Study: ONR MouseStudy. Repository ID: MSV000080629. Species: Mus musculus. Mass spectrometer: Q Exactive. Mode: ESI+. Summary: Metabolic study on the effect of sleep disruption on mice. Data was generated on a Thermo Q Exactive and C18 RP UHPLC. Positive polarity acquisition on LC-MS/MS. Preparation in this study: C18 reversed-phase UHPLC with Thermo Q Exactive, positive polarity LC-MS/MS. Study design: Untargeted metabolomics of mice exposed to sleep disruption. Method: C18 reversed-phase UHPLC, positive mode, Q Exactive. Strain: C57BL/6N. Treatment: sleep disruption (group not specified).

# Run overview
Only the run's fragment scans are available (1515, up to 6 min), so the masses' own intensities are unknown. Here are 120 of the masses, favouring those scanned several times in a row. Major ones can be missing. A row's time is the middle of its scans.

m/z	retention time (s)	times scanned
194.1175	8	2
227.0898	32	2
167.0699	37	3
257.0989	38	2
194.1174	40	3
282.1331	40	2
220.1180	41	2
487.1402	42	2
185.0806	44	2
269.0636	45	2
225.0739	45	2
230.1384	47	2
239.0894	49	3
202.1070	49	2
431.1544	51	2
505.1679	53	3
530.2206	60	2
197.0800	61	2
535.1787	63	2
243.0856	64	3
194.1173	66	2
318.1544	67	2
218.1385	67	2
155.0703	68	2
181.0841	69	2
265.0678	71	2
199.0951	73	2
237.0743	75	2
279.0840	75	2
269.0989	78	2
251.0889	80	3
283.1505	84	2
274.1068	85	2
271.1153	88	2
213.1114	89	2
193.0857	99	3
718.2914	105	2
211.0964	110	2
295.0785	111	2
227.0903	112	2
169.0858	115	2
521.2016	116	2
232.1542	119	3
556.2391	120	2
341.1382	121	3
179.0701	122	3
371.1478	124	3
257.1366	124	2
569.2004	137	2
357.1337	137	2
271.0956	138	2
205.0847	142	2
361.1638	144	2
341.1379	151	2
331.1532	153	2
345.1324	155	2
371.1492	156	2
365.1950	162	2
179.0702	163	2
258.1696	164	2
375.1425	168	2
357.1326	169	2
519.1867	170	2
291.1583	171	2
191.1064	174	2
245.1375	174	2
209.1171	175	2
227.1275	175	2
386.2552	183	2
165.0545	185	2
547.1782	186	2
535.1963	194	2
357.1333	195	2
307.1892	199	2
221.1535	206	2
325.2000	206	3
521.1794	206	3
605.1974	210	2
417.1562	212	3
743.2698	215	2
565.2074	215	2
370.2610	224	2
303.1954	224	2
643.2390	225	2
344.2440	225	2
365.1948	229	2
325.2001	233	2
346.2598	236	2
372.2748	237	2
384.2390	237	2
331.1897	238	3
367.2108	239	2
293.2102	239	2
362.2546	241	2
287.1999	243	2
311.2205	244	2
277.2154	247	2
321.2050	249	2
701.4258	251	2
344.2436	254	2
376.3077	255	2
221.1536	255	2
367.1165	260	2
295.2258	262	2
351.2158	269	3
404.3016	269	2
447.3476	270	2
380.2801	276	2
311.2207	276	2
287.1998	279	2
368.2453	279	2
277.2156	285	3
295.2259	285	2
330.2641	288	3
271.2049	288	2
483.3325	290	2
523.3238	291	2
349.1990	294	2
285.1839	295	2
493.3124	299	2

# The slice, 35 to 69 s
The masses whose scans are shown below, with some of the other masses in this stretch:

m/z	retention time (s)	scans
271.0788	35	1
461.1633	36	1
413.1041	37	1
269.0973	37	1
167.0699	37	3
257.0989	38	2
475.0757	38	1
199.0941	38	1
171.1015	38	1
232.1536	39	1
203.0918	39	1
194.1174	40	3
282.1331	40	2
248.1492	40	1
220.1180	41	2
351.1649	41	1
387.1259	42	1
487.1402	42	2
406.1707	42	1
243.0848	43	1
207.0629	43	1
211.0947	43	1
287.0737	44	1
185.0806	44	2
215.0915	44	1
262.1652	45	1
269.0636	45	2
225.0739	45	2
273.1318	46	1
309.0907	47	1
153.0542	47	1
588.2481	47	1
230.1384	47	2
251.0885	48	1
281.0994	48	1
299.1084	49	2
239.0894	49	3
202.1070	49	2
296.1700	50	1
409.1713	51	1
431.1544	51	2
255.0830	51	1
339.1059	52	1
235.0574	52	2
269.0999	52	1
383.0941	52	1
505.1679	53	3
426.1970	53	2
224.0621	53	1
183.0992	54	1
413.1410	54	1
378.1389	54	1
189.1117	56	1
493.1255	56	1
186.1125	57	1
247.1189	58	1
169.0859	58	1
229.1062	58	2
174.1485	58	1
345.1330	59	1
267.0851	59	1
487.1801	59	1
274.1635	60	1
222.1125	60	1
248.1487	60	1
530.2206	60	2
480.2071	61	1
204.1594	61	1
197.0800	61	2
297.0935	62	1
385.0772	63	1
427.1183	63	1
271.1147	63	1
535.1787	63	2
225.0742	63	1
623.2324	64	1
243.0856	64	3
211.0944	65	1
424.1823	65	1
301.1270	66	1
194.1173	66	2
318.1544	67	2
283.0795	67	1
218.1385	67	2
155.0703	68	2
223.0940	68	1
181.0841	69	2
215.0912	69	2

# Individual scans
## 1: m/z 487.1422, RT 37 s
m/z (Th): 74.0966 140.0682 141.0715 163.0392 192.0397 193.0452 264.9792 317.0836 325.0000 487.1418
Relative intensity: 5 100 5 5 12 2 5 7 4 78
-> Best ion formula, uncertain: C19H28NaO13+. Some main peaks are unassigned, so the spectrum may be mixed.

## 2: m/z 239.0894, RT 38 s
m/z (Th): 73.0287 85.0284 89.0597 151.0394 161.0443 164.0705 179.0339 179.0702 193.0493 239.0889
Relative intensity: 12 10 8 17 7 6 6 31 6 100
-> Best ion formula, uncertain: C10H16NaO5+. This scan alone may not settle the call. Estimated probability 0.78.
Annotated peaks:
73.0287 = C3H5O2+ (loss of C7H11NaO3)
85.0284 = C4H5O2+ (loss of C6H11NaO3)
89.0597 = C4H9O2+ (loss of C6H7NaO3)
151.0394 = C8H7O3+
161.0443 = C6H9O5+ (loss of C4H7Na)
179.0702 = C10H11O3+
239.0889 = C10H16NaO5+ precursor

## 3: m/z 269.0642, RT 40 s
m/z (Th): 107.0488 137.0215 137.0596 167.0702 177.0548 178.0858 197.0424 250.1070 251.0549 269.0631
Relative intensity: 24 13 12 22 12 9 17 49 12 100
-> Best ion formula, uncertain: C10H14NaO7+. This ion alone may not settle the call. Estimated probability 0.60.
Annotated peaks:
107.0488 = C7H7O+ (loss of C3H7NaO6)
137.0215 = C5H6NaO3+ (loss of C5H8O4)
167.0702 = C9H11O3+ (loss of CH3NaO4)
177.0548 = C10H9O3+
197.0424 = C7H10NaO5+ (loss of C3H4O2)
269.0631 = C10H14NaO7+ precursor

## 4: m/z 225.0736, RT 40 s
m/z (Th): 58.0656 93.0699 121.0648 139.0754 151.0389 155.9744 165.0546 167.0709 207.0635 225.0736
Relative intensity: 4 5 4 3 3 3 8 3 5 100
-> Ion formula C9H14NaO5+; adduct and structure open. This ion alone may not settle the call. Estimated probability 0.98.
Annotated peaks:
93.0699 = C7H9+ (loss of C2H5NaO5)
121.0648 = C8H9O+
139.0754 = C8H11O2+ (loss of CH3NaO3)
151.0389 = C8H7O3+
165.0546 = C9H9O3+
167.0709 = C9H11O3+
207.0635 = C9H12NaO4+ (loss of H2O)
225.0736 = C9H14NaO5+ precursor

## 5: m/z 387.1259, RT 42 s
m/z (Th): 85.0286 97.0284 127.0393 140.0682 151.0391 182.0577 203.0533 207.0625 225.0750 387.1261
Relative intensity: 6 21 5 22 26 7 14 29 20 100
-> C15H24NaO10+; most likely C15H24O10 as [M+Na]+. No structure assigned. Estimated probability 0.97.
Annotated peaks:
85.0286 = C4H5O2+
97.0284 = C5H5O2+
127.0393 = C6H7O3+
151.0391 = C8H7O3+
182.0577 = C9H10O4+•
203.0533 = C6H12NaO6+ (loss of C9H12O4)
207.0625 = C9H12NaO4+ (loss of C6H12O6)
225.0750 = C11H13O5+
387.1261 = C15H24NaO10+ precursor

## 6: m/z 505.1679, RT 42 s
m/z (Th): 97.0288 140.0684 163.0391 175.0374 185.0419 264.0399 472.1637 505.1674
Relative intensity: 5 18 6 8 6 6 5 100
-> C23H30NaO11+; most likely C23H30O11 as [M+Na]+. No structure assigned. This ion alone may not settle the call. Estimated probability 0.89.
Annotated peaks:
97.0288 = C5H5O2+
163.0391 = C9H7O3+
175.0374 = C8H8NaO3+
185.0419 = C6H10NaO5+
505.1674 = C23H30NaO11+ precursor

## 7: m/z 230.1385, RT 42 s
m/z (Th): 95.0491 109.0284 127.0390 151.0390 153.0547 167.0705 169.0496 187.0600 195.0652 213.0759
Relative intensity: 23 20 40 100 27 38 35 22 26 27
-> C11H20NO4+; most likely C11H16O4 as [M+NH4]+. No structure assigned. Estimated probability 0.76.
Annotated peaks:
95.0491 = C6H7O+ (loss of C5H13NO3)
109.0284 = C6H5O2+
127.0390 = C6H7O3+ (loss of C5H13NO)
153.0547 = C8H9O3+
167.0705 = C9H11O3+

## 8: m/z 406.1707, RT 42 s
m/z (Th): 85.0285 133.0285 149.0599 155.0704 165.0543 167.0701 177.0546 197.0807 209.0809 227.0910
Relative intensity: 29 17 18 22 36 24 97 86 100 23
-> C17H28NO10+; most likely C17H24O10 as [M+NH4]+. No structure assigned. Estimated probability 0.98.
Annotated peaks:
85.0285 = C4H5O2+
133.0285 = C8H5O2+
149.0599 = C9H9O2+
155.0704 = C8H11O3+
165.0543 = C9H9O3+
167.0701 = C9H11O3+
177.0546 = C10H9O3+
197.0807 = C10H13O4+
209.0809 = C11H13O4+ (loss of C6H15NO6)
227.0910 = C11H15O5+ (loss of C6H13NO5)
Possible structures for C17H24O10 [M+NH4]+ (probability):
COc1cc(C2OC3C(OC2CO)OC(CO)C(O)C3O)cc(OC)c1O 0.06
COc1ccc(C2OC3C(OC2CO)OC(CO)C(O)C3O)c(OC)c1O 0.06
none of these 0.88

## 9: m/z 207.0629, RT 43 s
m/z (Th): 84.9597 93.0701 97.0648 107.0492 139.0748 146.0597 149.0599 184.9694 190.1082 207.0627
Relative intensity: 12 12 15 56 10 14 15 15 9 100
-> Ion formula C9H12NaO4+; adduct and structure open. This ion alone may not settle the call. Estimated probability 0.91.
Annotated peaks:
93.0701 = C7H9+ (loss of C2H3NaO4)
97.0648 = C6H9O+ (loss of C3H3NaO3)
107.0492 = C7H7O+ (loss of C2H5NaO3)
139.0748 = C8H11O2+ (loss of CHNaO2)
149.0599 = C9H9O2+
207.0627 = C9H12NaO4+ precursor

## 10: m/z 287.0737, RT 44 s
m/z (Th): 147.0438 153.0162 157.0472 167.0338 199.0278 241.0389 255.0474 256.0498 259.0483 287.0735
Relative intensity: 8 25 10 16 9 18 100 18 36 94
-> C10H16NaO8+; most likely C10H16O8 as [M+Na]+. No structure assigned. Estimated probability 0.97.
Annotated peaks:
147.0438 = C9H7O2+
153.0162 = C5H6NaO4+ (loss of C5H10O4)
157.0472 = C5H10NaO4+ (loss of C5H6O4)
167.0338 = C8H7O4+
255.0474 = C9H12NaO7+ (loss of CH4O)
287.0735 = C10H16NaO8+ precursor

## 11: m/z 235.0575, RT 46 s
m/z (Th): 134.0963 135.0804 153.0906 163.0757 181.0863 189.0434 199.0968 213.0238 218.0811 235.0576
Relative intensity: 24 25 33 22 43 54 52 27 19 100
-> Ion formula C10H12NaO5+; adduct and structure open. This ion alone may not settle the call.

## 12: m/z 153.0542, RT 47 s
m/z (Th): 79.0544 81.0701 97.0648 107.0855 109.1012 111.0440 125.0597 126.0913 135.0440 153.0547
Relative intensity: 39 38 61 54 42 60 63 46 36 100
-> Ion formula C8H9O3+; adduct and structure open. Estimated probability 1.00.
Annotated peaks:
79.0544 = C6H7+ (loss of C2H2O3)
81.0701 = C6H9+ (loss of C2O3)
97.0648 = C6H9O+ (loss of C2O2)
111.0440 = C6H7O2+ (loss of C2H2O)
125.0597 = C7H9O2+ (loss of CO)
135.0440 = C8H7O2+ (loss of H2O)
153.0547 = C8H9O3+ precursor

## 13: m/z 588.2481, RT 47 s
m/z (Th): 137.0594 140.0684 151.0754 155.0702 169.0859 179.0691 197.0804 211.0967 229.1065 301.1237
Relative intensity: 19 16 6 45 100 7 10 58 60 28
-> C23H42NO16+; most likely C23H38O16 as [M+NH4]+. No structure assigned. Estimated probability 0.99.
Annotated peaks:
151.0754 = C9H11O2+
155.0702 = C8H11O3+
169.0859 = C9H13O3+
197.0804 = C10H13O4+
211.0967 = C11H15O4+
229.1065 = C11H17O5+
301.1237 = C21H17O2+

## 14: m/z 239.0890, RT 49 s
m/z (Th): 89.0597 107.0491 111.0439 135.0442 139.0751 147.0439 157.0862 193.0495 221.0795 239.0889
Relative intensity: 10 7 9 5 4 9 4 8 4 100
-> Best ion formula, uncertain: C10H16NaO5+. Estimated probability 0.57.
Annotated peaks:
89.0597 = C4H9O2+ (loss of C6H7NaO3)
107.0491 = C7H7O+
111.0439 = C6H7O2+ (loss of C4H9NaO3)
135.0442 = C8H7O2+
139.0751 = C8H11O2+ (loss of C2H5NaO3)
147.0439 = C9H7O2+
157.0862 = C8H13O3+ (loss of C2H3NaO2)
221.0795 = C10H14NaO4+ (loss of H2O)
239.0889 = C10H16NaO5+ precursor

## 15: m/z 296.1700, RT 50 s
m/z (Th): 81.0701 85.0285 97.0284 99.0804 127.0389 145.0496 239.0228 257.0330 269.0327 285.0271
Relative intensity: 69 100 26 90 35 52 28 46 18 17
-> C12H26NO7+; most likely C12H22O7 as [M+NH4]+. No structure assigned. Estimated probability 0.95. Likely class: Organooxygen compounds.
Annotated peaks:
81.0701 = C6H9+
85.0285 = C4H5O2+
97.0284 = C5H5O2+
99.0804 = C6H11O+ (loss of C6H15NO6)
127.0389 = C6H7O3+
145.0496 = C6H9O4+
Possible structures for C12H22O7 [M+NH4]+ (probability):
OCC1OC(OC2CCC(O)CC2)C(O)C(O)C1O 0.06
OCC1OC(OC2CCCCC2O)C(O)C(O)C1O (in silico) 0.04
none of these 0.90

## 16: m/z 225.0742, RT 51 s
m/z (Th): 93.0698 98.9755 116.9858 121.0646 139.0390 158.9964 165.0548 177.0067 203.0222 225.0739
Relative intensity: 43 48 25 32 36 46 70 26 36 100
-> Small ions: 139.0390 C7H7O3+, 93.0698 C7H9+. No formula scored well. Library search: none.

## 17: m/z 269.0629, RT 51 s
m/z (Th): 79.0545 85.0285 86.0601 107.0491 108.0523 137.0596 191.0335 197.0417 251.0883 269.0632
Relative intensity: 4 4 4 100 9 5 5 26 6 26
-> C10H14NaO7+; most likely C10H14O7 as [M+Na]+. No structure assigned. Estimated probability 0.77.
Annotated peaks:
107.0491 = C7H7O+ (loss of C3H7NaO6)
191.0335 = C10H7O4+
197.0417 = C7H10NaO5+ (loss of C3H4O2)
269.0632 = C10H14NaO7+ precursor

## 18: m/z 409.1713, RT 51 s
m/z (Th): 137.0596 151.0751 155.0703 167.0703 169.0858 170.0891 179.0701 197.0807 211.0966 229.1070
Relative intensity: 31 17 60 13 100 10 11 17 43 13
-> C17H29O11+; most likely C17H28O11 as [M+H]+. No structure assigned. Estimated probability 0.97.
Annotated peaks:
151.0751 = C9H11O2+
155.0703 = C8H11O3+
167.0703 = C9H11O3+
169.0858 = C9H13O3+
179.0701 = C10H11O3+
197.0807 = C10H13O4+
211.0966 = C11H15O4+ (loss of C6H14O7)
229.1070 = C11H17O5+ (loss of C6H12O6)

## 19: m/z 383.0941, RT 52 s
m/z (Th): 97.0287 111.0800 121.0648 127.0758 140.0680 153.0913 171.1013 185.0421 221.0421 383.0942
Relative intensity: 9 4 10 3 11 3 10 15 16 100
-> Ion formula C15H20NaO10+; adduct and structure open. Estimated probability 0.95.
Annotated peaks:
97.0287 = C5H5O2+
111.0800 = C7H11O+
121.0648 = C8H9O+
127.0758 = C7H11O2+
153.0913 = C9H13O2+
171.1013 = C9H15O3+
185.0421 = C6H10NaO5+ (loss of C9H10O5)
221.0421 = C9H10NaO5+ (loss of C6H10O5)
383.0942 = C15H20NaO10+ precursor

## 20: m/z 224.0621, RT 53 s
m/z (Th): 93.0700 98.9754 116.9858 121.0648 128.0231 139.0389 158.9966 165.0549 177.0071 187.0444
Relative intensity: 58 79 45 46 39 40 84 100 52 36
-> No formula scored well. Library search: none.

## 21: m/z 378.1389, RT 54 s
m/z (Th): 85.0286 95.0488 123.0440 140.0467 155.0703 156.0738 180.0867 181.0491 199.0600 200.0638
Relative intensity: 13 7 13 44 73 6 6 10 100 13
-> [M+NH4]+ of C15H20O10: Glucosyringic acid, COc1cc(C(=O)O)cc(OC)c1OC1OC(CO)C(O)C(O)C1O, or an isomer much like it. Estimated probability 0.94.
Annotated peaks:
85.0286 = C4H5O2+
95.0488 = C6H7O+
123.0440 = C7H7O2+
140.0467 = C7H8O3+•
155.0703 = C8H11O3+
180.0867 = C6H14NO5+ (loss of C9H10O5)
181.0491 = C9H9O4+ (loss of C6H15NO6)
199.0600 = C9H11O5+ (loss of C6H13NO5)
Possible structures for C15H20O10 [M+NH4]+ (probability):
Glucosyringic acid, COc1cc(C(=O)O)cc(OC)c1OC1OC(CO)C(O)C(O)C1O 0.40
Benzoic acid + 1O, 2MeO, O-Hex, COc1cc(C(=O)OC2OC(CO)C(O)C(O)C2O)cc(OC)c1O 0.12
none of these 0.48

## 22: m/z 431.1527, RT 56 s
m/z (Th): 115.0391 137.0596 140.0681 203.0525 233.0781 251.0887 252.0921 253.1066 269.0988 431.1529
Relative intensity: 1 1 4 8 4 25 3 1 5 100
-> Comes out with scan 18, and together they fit one molecule, C17H28O11, as [M+H]+ there and [M+Na]+ here. So this ion is probably C17H28NaO11+.
Annotated peaks:
203.0525 = C6H12NaO6+
233.0781 = C11H14NaO4+ (loss of C6H14O7)
251.0887 = C11H16NaO5+ (loss of C6H12O6)
269.0988 = C11H18NaO6+ (loss of C6H10O5)
431.1529 = C17H28NaO11+ precursor

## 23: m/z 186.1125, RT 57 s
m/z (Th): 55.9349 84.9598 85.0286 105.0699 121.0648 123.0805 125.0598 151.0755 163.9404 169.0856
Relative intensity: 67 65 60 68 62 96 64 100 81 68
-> Ion formula C9H16NO3+; adduct and structure open. Estimated probability 0.96.
Annotated peaks:
85.0286 = C4H5O2+ (loss of C5H11NO)
105.0699 = C8H9+
121.0648 = C8H9O+
123.0805 = C8H11O+ (loss of CH5NO2)
125.0598 = C7H9O2+ (loss of C2H7NO)
151.0755 = C9H11O2+ (loss of H2O + NH3)
169.0856 = C9H13O3+ (loss of NH3)

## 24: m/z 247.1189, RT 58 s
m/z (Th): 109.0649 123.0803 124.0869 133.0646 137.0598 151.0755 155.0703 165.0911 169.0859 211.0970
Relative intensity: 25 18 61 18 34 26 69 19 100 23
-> C11H19O6+; most likely C11H18O6 as [M+H]+. No structure assigned. Estimated probability 0.95.
Annotated peaks:
109.0649 = C7H9O+ (loss of C4H10O5)
123.0803 = C8H11O+ (loss of C3H8O5)
133.0646 = C9H9O+
151.0755 = C9H11O2+
155.0703 = C8H11O3+ (loss of C3H8O3)
165.0911 = C10H13O2+
169.0859 = C9H13O3+ (loss of C2H6O3)
211.0970 = C11H15O4+ (loss of 2 H2O)

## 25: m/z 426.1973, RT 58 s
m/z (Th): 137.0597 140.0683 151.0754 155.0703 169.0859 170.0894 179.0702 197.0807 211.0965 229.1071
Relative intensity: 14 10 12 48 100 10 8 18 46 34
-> Comes out with scan 18, and together they fit one molecule, C17H28O11, as [M+H]+ there and [M+NH4]+ here. That would make the ion C17H32NO11+.
Annotated peaks:
151.0754 = C9H11O2+
155.0703 = C8H11O3+
169.0859 = C9H13O3+
179.0702 = C10H11O3+
197.0807 = C10H13O4+
211.0965 = C11H15O4+
229.1071 = C11H17O5+ (loss of C6H15NO6)

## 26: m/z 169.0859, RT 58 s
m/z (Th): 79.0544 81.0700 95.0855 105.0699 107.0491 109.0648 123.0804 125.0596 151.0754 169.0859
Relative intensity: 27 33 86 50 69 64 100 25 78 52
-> Ion formula C9H13O3+; adduct and structure open. Estimated probability 1.00.
Annotated peaks:
79.0544 = C6H7+ (loss of C3H6O3)
81.0700 = C6H9+ (loss of C3H4O3)
95.0855 = C7H11+ (loss of C2H2O3)
105.0699 = C8H9+ (loss of CH2O2 + H2O)
107.0491 = C7H7O+ (loss of C2H6O2)
109.0648 = C7H9O+ (loss of C2H4O2)
123.0804 = C8H11O+ (loss of CH2O2)
125.0596 = C7H9O2+ (loss of C2H4O)
151.0754 = C9H11O2+ (loss of H2O)
169.0859 = C9H13O3+ precursor

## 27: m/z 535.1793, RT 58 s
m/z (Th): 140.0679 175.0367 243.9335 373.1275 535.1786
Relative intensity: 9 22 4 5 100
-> C24H32NaO12+; most likely C24H32O12 as [M+Na]+. No structure assigned. Estimated probability 0.86.
Annotated peaks:
175.0367 = C8H8NaO3+
535.1786 = C24H32NaO12+ precursor

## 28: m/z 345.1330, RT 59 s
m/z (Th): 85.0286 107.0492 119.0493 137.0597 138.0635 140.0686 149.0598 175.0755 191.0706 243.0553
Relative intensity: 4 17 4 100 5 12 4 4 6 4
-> C19H21O6+; most likely C19H20O6 as [M+H]+. No structure assigned. Estimated probability 0.97.
Annotated peaks:
85.0286 = C4H5O2+
107.0492 = C7H7O+
149.0598 = C9H9O2+ (loss of C10H12O4)
191.0706 = C11H11O3+ (loss of C8H10O3)

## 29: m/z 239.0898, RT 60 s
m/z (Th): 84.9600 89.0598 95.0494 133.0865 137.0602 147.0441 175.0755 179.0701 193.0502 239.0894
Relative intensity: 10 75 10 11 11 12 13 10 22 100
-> Small ions: 133.0865 C6H13O3+, 95.0494 C6H7O+, 89.0598 C4H9O2+. Formula candidates: C6H16N4O4P+ 0.44. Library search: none.

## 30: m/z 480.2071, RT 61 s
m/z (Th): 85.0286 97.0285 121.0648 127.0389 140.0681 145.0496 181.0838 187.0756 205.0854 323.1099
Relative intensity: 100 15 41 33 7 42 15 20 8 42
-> C20H34NO12+; most likely C20H30O12 as [M+NH4]+. No structure assigned. Estimated probability 0.95.
Annotated peaks:
85.0286 = C4H5O2+
97.0285 = C5H5O2+
121.0648 = C8H9O+
127.0389 = C6H7O3+
145.0496 = C6H9O4+
187.0756 = C12H11O2+
205.0854 = C12H13O3+

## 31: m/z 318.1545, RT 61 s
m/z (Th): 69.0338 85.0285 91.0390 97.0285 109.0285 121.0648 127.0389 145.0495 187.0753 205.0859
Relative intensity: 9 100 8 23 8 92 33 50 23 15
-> Level 2: Salidroside | C14H20O7 | [M+NH4]+ | OCC1OC(OCCc2ccc(O)cc2)C(O)C(O)C1O Could also be 2-[4-(2-hydroxyethyl)phenoxy]-6-(hydroxymethyl)oxane-3,4,5-triol (OCCc1ccc(OC2OC(CO)C(O)C(O)C2O)cc1).
Annotated peaks:
69.0338 = C4H5O+
85.0285 = C4H5O2+
91.0390 = C3H7O3+
97.0285 = C5H5O2+
109.0285 = C6H5O2+
121.0648 = C8H9O+ (loss of C6H15NO6)
127.0389 = C6H7O3+ (loss of C8H17NO4)
145.0495 = C6H9O4+ (loss of C8H15NO3)
187.0753 = C12H11O2+
205.0859 = C12H13O3+

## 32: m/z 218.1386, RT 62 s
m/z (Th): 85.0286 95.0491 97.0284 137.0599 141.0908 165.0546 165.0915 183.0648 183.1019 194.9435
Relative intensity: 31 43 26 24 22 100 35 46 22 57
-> C10H20NO4+; most likely C10H16O4 as [M+NH4]+. No structure assigned. Estimated probability 0.92.
Annotated peaks:
85.0286 = C4H5O2+ (loss of C6H15NO2)
95.0491 = C6H7O+
97.0284 = C5H5O2+
141.0908 = C8H13O2+ (loss of C2H7NO2)
165.0915 = C10H13O2+ (loss of 2 H2O + NH3)
183.1019 = C10H15O3+ (loss of H2O + NH3)

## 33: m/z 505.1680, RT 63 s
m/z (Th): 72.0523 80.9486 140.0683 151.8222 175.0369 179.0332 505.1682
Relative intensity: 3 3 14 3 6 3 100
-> Ion formula C23H30NaO11+; adduct and structure open. This ion alone may not settle the call.

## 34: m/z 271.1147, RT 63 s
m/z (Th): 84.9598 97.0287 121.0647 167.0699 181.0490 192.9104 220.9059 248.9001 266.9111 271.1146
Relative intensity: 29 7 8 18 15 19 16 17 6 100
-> Likely inorganic or metal-containing ion. This scan alone may not settle the call. Estimated probability 0.78.

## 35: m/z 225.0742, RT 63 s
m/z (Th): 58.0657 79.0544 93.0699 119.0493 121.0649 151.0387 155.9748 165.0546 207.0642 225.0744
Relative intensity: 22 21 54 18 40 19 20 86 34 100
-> Best ion formula, uncertain: C11H13O5+. This scan alone may not settle the call. Estimated probability 0.61.
Annotated peaks:
79.0544 = C6H7+ (loss of C5H6O5)
93.0699 = C7H9+ (loss of C4H4O5)
119.0493 = C8H7O+ (loss of C3H6O4)
121.0649 = C8H9O+ (loss of C3H4O4)
151.0387 = C8H7O3+ (loss of C3H6O2)
165.0546 = C9H9O3+ (loss of C2H4O2)
207.0642 = C11H11O4+ (loss of H2O)
225.0744 = C11H13O5+ precursor
Possible structures for C11H12O5 [M+H]+ (probability):
Elenolide, CC=C(C=O)C1CC(=O)OC=C1C(=O)OC 0.08
COC(=O)C1=C(C(=O)OC)C2CC1C1OC21 0.03
none of these 0.89

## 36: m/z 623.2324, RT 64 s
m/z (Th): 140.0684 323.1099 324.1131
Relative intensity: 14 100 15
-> Elutes with scan 31, and the two masses fit one molecule, C14H20O7, as [M+NH4]+ there and [2M+Na]+ here. [2M+Na]+ of C14H20O7; a weak lead is Salidroside, OCC1OC(OCCc2ccc(O)cc2)C(O)C(O)C1O or something close to it. This ion alone may not settle the call. Estimated probability 0.56.
Annotated peaks:
323.1099 = C14H20NaO7+

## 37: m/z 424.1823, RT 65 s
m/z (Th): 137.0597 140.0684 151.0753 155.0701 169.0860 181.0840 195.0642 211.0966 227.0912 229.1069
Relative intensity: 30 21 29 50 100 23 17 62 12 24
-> C17H30NO11+; most likely C17H26O11 as [M+NH4]+. No structure assigned. Estimated probability 0.94.
Annotated peaks:
151.0753 = C9H11O2+
155.0701 = C8H11O3+
169.0860 = C9H13O3+
195.0642 = C10H11O4+
211.0966 = C11H15O4+
227.0912 = C11H15O5+ (loss of C6H15NO6)
229.1069 = C11H17O5+ (loss of C6H13NO6)

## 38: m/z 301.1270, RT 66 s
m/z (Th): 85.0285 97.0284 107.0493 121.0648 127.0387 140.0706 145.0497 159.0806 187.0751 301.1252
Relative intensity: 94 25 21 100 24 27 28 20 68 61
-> Comes out with scan 31, and the two masses fit one molecule, C14H20O7, as [M+NH4]+ there and [M+H]+ here. Level 3: C14H20O7 | [M+H]+ | Salidroside or isomer | OCC1OC(OCCc2ccc(O)cc2)C(O)C(O)C1O.
Annotated peaks:
85.0285 = C4H5O2+
97.0284 = C5H5O2+
121.0648 = C8H9O+ (loss of C6H12O6)
127.0387 = C6H7O3+ (loss of C8H14O4)
145.0497 = C6H9O4+ (loss of C8H12O3)
159.0806 = C11H11O+
187.0751 = C12H11O2+
301.1252 = C14H21O7+ precursor

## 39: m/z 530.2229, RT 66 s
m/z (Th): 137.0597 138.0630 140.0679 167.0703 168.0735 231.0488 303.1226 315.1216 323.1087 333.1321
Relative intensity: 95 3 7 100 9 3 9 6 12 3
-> C24H36NO12+; most likely C24H32O12 as [M+NH4]+. No structure assigned. Estimated probability 0.99.
Annotated peaks:
167.0703 = C9H11O3+
303.1226 = C17H19O5+

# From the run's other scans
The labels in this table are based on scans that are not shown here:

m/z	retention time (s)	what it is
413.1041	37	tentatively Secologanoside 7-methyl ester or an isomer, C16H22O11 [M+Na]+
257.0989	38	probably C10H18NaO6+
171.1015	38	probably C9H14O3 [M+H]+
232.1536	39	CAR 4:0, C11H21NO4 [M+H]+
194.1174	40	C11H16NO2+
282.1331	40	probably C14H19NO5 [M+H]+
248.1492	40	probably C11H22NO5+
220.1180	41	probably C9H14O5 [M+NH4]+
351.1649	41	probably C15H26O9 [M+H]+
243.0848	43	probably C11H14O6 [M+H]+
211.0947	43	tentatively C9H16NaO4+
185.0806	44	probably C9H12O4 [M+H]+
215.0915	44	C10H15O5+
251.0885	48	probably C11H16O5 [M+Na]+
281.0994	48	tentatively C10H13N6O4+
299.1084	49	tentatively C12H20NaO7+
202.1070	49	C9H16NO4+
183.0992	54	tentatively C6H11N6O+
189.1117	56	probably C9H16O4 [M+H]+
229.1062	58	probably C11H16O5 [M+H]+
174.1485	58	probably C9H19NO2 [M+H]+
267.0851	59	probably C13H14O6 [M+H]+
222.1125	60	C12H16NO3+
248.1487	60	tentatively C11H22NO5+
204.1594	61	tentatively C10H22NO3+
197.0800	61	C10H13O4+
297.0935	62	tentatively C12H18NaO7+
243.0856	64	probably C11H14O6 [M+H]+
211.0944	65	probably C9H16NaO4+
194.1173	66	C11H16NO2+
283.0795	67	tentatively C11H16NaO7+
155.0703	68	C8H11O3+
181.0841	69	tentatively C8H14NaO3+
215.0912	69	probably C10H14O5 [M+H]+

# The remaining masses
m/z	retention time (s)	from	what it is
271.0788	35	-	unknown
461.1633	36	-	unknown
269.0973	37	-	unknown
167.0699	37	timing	probably [M+H-2H2O]+ of the molecule that gives 220.1180 (C9H14O5)
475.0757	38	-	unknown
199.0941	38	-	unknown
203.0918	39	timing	probably [M+H]+ of the molecule that gives 220.1180 (C9H14O5)
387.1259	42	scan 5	probably C15H24O10 [M+Na]+
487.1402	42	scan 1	tentatively C19H28NaO13+ (the spectrum may be mixed)
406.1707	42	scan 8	probably C17H24O10 [M+NH4]+
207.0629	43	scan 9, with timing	probably [M+Na]+ of the molecule that gives 185.0806 (C9H12O4)
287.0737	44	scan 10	probably C10H16O8 [M+Na]+
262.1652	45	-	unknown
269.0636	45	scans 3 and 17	probably C10H14O7 [M+Na]+
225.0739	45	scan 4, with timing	probably [M+Na]+ of the molecule that gives 220.1180 (C9H14O5)
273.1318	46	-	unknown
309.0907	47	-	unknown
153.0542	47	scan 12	C8H9O3+
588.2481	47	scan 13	probably C23H38O16 [M+NH4]+
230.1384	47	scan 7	probably C11H16O4 [M+NH4]+
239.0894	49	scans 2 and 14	tentatively C10H16NaO5+
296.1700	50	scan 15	probably C12H22O7 [M+NH4]+
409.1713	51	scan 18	probably C17H28O11 [M+H]+
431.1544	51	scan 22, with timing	probably [M+Na]+ of the molecule that gives 409.1713 (C17H28O11)
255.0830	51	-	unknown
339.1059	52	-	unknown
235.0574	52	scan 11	probably C10H12NaO5+
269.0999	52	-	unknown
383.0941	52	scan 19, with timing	probably [M+Na]+ of the molecule that gives 378.1389 (Glucosyringic acid or an isomer)
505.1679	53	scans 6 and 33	probably C23H30O11 [M+Na]+
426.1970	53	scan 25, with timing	probably [M+NH4]+ of the molecule that gives 409.1713 (C17H28O11)
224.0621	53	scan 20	unknown
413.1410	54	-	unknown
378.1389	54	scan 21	Glucosyringic acid or an isomer, C15H20O10 [M+NH4]+
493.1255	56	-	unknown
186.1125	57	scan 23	C9H16NO3+
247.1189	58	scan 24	probably C11H18O6 [M+H]+
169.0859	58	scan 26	C9H13O3+
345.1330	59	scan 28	probably C19H20O6 [M+H]+
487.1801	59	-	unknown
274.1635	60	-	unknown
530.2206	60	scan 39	probably C24H32O12 [M+NH4]+
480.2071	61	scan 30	probably C20H30O12 [M+NH4]+
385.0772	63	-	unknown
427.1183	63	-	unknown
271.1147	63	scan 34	probably an inorganic or metal-containing ion
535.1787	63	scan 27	probably C24H32O12 [M+Na]+
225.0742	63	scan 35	tentatively C11H13O5+
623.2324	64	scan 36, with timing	probably [2M+Na]+ of the molecule that gives 318.1544 (putatively Salidroside or an isomer)
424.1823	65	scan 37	probably C17H26O11 [M+NH4]+
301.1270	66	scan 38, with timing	probably [M+H]+ of the molecule that gives 318.1544 (putatively Salidroside or an isomer)
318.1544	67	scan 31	putatively Salidroside or an isomer, C14H20O7 [M+NH4]+
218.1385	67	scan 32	probably C10H16O4 [M+NH4]+
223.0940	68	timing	probably [M+Na]+ of the molecule that gives 218.1385 (C10H16O4)

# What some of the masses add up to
- At 41 s, 4 masses probably come from one molecule, C9H14O5: 220.1180 [M+NH4]+, 203.0918 [M+H]+, 225.0739 [M+Na]+ and 167.0699 [M+H-2H2O]+.
- At 44 s, 2 masses probably come from one molecule, C9H12O4: 185.0806 [M+H]+ and 207.0629 [M+Na]+.
- At 51 s, 3 masses probably come from one molecule, C17H28O11: 409.1713 [M+H]+, 431.1544 [M+Na]+ and 426.1970 [M+NH4]+.
- At 54 s, 2 masses probably come from one molecule, Glucosyringic acid or an isomer (C15H20O10): 378.1389 [M+NH4]+ and 383.0941 [M+Na]+.
- At 67 s, 3 masses probably come from one molecule, putatively Salidroside or an isomer (C14H20O7): 318.1544 [M+NH4]+, 301.1270 [M+H]+ and 623.2324 [2M+Na]+.
- At 67 s, 2 masses probably come from one molecule, C10H16O4: 218.1385 [M+NH4]+ and 223.0940 [M+Na]+.